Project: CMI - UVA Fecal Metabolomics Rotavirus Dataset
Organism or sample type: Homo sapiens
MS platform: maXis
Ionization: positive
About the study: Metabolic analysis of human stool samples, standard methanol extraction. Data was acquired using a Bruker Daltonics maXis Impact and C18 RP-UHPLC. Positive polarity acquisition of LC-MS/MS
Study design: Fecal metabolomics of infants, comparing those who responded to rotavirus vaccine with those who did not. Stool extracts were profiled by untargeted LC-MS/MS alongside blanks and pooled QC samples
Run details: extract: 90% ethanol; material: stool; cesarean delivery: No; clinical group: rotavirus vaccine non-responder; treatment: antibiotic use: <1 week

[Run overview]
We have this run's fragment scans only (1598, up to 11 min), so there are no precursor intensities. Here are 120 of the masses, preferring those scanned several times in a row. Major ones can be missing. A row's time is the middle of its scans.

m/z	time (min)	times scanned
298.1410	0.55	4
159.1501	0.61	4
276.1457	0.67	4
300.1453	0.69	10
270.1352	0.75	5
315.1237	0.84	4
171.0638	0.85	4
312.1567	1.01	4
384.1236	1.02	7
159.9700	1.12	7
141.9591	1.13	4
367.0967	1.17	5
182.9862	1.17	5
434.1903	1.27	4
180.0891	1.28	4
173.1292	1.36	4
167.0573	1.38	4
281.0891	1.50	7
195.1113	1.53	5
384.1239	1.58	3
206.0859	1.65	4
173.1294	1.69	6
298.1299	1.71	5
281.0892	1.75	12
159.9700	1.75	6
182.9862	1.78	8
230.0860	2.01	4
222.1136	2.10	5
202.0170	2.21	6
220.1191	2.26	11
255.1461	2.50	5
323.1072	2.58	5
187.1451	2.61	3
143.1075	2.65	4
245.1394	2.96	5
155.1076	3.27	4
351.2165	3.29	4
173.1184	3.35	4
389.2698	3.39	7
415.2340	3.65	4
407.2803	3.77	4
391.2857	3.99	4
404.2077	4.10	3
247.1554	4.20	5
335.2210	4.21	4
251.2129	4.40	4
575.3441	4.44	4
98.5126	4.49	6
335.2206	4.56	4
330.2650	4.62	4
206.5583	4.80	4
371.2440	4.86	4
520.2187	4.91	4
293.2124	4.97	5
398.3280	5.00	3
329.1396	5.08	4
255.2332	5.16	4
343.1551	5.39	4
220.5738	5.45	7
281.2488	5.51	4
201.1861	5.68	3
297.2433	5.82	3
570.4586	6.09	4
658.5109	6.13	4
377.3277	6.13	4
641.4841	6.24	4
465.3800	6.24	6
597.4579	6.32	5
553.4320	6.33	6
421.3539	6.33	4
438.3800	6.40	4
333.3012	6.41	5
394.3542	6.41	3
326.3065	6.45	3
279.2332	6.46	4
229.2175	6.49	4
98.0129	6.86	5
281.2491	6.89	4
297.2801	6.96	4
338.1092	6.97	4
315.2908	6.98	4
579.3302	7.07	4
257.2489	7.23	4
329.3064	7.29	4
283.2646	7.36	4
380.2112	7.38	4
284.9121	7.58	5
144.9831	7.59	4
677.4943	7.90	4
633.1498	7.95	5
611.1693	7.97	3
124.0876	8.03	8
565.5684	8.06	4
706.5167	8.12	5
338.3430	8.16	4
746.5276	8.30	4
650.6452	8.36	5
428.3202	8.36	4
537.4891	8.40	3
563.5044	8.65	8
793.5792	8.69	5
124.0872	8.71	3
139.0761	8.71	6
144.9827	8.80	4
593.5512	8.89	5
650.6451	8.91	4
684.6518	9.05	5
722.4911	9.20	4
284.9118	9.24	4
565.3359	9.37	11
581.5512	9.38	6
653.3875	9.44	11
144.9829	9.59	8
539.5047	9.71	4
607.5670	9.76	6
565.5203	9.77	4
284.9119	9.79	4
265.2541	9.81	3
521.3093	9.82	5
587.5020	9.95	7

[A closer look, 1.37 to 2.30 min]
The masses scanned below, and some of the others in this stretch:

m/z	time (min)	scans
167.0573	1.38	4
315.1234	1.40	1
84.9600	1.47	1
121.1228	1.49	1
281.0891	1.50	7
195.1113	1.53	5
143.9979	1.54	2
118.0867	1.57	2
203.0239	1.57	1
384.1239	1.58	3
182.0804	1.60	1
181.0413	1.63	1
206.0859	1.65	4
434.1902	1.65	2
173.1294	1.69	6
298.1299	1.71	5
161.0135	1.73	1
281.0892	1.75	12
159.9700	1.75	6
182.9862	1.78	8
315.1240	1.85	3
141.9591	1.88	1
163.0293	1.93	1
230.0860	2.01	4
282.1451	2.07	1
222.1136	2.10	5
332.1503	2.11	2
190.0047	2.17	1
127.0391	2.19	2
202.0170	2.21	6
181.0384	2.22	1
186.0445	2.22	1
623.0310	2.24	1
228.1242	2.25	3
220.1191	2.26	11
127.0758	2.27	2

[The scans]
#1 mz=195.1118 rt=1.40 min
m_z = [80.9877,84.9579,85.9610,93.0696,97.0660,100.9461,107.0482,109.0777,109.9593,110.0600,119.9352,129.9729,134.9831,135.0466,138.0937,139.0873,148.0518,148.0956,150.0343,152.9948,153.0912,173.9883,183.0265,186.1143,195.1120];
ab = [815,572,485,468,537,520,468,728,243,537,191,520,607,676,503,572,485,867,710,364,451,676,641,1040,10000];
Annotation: Ion formula C8H16N2NaO2+; adduct and structure open. This ion alone may not settle the call.

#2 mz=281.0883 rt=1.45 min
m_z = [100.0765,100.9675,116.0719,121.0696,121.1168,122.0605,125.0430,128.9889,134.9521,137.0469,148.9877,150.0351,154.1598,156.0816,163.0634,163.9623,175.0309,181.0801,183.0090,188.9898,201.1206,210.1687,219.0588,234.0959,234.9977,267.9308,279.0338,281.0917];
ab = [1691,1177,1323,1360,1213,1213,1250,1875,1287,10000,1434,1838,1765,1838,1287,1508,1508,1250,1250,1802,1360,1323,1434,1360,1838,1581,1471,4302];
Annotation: Mass differences fit HPO3 to 201.1206. Low-mass fragments fit 122.0605 C7H8NO+, 116.0719 C5H10NO2+, 100.0765 C5H10NO+. No confident formula. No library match.

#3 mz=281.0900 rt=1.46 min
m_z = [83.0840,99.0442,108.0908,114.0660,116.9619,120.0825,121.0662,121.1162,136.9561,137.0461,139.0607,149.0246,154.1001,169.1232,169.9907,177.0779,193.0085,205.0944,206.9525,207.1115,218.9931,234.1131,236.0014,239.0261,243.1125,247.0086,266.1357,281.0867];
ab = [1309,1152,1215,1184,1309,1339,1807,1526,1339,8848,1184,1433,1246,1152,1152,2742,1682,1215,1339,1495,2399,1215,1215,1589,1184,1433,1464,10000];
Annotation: Low-mass fragments fit 114.0660 C4H8N3O+. No confident formula. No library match.

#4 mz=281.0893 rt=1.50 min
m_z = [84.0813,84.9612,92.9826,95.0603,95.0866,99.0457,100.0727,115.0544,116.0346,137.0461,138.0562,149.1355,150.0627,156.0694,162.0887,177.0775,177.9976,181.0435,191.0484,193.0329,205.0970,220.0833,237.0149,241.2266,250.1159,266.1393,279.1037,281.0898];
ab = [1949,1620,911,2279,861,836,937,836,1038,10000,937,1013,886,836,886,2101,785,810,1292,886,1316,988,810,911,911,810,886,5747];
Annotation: Candidate ion formulas, none certain: C11H13N4O5+, score 0.55. If right, neutral C11H12N4O5, [M+H]+. Under C11H13N4O5+: fragments: 177.0775 C8H9N4O+, 138.0562 C7H8NO2+, 137.0461 C5H5N4O+, 116.0346 C4H6NO3+, 115.0544 C9H7+, 95.0866 C7H11+, 95.0603 C5H7N2+, 84.0813 C5H10N+. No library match.

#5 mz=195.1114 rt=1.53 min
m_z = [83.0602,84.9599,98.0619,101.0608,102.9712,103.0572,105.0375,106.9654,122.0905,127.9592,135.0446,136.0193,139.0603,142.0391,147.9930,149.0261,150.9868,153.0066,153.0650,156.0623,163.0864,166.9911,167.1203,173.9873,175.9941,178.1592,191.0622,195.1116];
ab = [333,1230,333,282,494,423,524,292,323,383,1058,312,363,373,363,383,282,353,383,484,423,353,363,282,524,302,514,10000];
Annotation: Ion formula C8H16N2NaO2+; adduct and structure open. This ion alone may not settle the call.

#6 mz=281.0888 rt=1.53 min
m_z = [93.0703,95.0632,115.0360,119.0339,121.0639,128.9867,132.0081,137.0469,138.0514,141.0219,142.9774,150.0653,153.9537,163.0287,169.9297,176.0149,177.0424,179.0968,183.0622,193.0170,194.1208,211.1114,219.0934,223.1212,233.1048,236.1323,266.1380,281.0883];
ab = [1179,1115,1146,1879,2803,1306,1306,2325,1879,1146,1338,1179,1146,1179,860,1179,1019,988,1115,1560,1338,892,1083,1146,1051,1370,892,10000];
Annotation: Low-mass fragments fit 93.0703 C7H9+. No confident formula. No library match.

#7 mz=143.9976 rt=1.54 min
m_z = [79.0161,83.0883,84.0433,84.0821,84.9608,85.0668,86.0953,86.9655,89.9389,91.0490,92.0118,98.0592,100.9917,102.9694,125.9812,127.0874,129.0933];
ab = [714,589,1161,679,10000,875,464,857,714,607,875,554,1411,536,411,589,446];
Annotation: Mass differences fit HNCO to 100.9917. No confident formula. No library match.

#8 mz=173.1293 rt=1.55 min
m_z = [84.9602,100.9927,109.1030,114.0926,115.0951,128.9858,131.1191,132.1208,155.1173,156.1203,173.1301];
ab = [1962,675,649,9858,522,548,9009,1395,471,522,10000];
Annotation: C8H17N2O2+; most likely C8H16N2O2 as [M+H]+. No structure assigned. This scan alone may not settle the call.
Peaks: 173.1301 = precursor; 131.1191 = C6H15N2O+ loss of C2H2O; 114.0926 = C6H12NO+ loss of C2H5NO

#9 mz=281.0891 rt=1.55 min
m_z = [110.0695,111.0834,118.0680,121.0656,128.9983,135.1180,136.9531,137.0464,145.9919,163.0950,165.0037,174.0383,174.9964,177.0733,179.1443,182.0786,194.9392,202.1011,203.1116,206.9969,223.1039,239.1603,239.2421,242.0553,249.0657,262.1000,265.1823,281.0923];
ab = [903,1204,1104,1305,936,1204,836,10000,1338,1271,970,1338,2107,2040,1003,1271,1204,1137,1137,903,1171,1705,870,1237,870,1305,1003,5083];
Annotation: Low-mass fragments fit 121.0656 C8H9O+. No confident formula. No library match.

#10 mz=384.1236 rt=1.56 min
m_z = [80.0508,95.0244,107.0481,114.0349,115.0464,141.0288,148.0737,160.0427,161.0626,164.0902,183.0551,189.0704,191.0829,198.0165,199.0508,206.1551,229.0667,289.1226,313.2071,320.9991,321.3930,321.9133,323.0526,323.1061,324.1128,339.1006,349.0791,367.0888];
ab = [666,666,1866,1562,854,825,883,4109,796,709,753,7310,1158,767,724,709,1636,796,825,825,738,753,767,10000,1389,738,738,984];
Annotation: Ion formula probably C16H22N3O6S+. This scan alone may not settle the call.
Peaks: 339.1006 = C15H19N2O5S+ loss of CH3NO; 323.1061 = C15H19N2O4S+ loss of CH3NO2; 229.0667 = C12H11N3S+•; 206.1551 = C13H20NO+; 199.0508 = C11H7N2O2+; 191.0829 = C10H11N2O2+; 183.0551 = C11H7N2O+; 160.0427 = C6H10NO2S+; 107.0481 = C5H5N3+•; 95.0244 = C4H3N2O+

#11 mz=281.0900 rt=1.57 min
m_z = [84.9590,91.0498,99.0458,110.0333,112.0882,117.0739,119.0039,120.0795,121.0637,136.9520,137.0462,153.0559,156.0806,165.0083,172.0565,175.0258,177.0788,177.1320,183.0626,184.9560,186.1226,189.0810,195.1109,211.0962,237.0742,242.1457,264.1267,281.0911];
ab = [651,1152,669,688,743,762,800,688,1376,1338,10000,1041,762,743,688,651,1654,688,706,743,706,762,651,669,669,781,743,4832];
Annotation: Low-mass fragments fit 156.0806 C11H10N+, 153.0559 C8H9O3+. No confident formula. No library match.

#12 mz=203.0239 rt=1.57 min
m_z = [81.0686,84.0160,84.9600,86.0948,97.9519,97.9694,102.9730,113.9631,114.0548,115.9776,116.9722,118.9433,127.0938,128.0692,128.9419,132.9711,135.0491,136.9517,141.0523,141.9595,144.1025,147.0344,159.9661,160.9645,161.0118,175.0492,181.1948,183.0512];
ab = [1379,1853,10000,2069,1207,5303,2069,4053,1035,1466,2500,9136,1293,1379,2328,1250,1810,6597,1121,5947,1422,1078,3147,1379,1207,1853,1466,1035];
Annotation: No confident formula. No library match.

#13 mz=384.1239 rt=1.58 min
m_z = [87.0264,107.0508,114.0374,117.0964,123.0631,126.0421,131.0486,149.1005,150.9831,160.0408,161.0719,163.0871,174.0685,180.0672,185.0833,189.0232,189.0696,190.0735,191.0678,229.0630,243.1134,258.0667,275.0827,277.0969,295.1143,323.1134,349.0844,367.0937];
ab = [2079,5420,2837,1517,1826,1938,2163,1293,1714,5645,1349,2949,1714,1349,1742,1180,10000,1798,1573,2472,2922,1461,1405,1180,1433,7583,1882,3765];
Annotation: Ion formula probably C16H22N3O6S+. This scan alone may not settle the call.
Peaks: 323.1134 = C14H17N3O6+•; 277.0969 = C14H15NO5+•; 275.0827 = C11H17NO5S+•; 258.0667 = C10H14N2O4S+•; 243.1134 = C14H15N2O2+; 191.0678 = C6H11N2O5+; 189.0232 = C7H9O4S+; 185.0833 = C12H11NO+•; 174.0685 = C11H10O2+•; 163.0871 = C9H11N2O+; 161.0719 = C9H9N2O+; 160.0408 = C9H6NO2+; 149.1005 = C7H17OS+; 131.0486 = C7H5N3+•; 126.0421 = C5H6N2O2+•; 114.0374 = C5H8NS+; 87.0264 = C4H7S+

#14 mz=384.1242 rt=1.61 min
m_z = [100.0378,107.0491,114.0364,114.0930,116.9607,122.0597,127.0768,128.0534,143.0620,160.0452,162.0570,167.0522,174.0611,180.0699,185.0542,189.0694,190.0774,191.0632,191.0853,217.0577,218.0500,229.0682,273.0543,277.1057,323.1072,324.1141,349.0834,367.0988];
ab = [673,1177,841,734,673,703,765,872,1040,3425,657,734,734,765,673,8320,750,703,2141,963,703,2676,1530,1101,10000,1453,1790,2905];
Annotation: Ion formula probably C16H22N3O6S+.
Peaks: 367.0988 = C16H19N2O6S+ loss of NH3; 324.1141 = C15H20N2O4S+•; 323.1072 = C15H19N2O4S+ loss of CH3NO2; 277.1057 = C13H15N3O4+•; 273.0543 = C10H13N2O5S+; 229.0682 = C14H13OS+; 218.0500 = C8H12NO4S+; 189.0694 = C7H13N2O2S+; 180.0699 = C6H14NO3S+; 167.0522 = C9H11OS+; 128.0534 = C6H10NS+; 122.0597 = C7H8NO+; 107.0491 = C7H7O+

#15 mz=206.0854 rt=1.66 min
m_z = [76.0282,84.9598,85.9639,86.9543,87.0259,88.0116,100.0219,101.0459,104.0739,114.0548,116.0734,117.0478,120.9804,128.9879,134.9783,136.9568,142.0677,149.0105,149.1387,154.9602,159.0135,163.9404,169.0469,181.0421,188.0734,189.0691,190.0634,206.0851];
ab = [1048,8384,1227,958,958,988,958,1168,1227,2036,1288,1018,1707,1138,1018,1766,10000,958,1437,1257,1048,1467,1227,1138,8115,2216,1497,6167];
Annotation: Ion formula probably C8H16NO3S+. The call may need more than this one scan. Some main peaks are unassigned, so the spectrum may be mixed.

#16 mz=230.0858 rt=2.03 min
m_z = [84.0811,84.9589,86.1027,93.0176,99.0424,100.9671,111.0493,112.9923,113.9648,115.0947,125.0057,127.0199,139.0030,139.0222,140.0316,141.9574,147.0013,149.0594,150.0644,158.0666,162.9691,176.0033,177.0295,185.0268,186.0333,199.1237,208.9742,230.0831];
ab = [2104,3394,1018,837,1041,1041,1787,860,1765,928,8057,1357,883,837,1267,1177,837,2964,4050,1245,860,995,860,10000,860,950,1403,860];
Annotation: C10H16NO3S+; most likely C10H15NO3S as [M+H]+. No structure assigned.
Peaks: 230.0831 = precursor; 185.0268 = C8H9O3S+ loss of C2H7N; 149.0594 = C9H9O2+; 139.0222 = C7H7OS+ loss of C3H9NO2; 125.0057 = C6H5OS+; 113.9648 = C3NO2S+; 84.0811 = C5H10N+

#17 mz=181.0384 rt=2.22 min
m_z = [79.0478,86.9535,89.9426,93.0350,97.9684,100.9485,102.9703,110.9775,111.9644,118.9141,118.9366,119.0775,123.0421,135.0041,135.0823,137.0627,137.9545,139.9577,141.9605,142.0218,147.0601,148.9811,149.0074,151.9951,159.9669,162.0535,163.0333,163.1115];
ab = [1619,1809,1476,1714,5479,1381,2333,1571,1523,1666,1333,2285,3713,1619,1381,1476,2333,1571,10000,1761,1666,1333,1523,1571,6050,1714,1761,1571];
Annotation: Likely inorganic or metal-containing ion. This scan alone may not settle the call.

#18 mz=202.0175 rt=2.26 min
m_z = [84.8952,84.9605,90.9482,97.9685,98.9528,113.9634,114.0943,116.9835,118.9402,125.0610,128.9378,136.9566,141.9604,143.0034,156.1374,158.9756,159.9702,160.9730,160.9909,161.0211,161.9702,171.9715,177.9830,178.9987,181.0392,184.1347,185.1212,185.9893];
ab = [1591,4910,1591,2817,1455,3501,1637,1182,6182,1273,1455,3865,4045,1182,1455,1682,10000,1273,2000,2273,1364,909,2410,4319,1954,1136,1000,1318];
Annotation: Likely inorganic or metal-containing ion.

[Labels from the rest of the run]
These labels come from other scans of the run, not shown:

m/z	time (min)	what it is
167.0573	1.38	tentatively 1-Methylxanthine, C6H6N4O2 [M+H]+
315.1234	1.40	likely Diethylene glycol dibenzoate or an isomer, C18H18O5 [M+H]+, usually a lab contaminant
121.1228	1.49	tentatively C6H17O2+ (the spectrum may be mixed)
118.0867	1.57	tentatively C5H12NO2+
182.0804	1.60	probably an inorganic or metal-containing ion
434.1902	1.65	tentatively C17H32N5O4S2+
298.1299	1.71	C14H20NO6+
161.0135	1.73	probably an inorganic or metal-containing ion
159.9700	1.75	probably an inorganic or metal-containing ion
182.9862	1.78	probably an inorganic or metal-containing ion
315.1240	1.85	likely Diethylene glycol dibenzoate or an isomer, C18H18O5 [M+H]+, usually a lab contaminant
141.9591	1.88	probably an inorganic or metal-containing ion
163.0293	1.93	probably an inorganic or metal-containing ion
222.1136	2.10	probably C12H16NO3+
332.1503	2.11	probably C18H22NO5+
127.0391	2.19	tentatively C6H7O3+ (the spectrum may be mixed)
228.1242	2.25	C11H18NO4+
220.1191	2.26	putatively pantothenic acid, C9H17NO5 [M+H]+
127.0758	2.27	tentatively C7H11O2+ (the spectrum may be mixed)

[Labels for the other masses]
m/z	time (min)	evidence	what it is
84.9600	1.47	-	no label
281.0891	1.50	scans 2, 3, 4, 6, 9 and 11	no label
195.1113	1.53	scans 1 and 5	probably C8H16N2NaO2+
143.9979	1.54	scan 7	no label
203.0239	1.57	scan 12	no label
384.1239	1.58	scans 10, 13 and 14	tentatively C16H22N3O6S+
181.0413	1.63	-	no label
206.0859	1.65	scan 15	tentatively C8H16NO3S+ (the spectrum may be mixed)
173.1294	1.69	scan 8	probably C8H16N2O2 [M+H]+
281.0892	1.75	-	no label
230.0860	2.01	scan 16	probably C10H15NO3S [M+H]+
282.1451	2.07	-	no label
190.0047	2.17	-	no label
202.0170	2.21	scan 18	probably an inorganic or metal-containing ion
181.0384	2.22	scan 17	probably an inorganic or metal-containing ion
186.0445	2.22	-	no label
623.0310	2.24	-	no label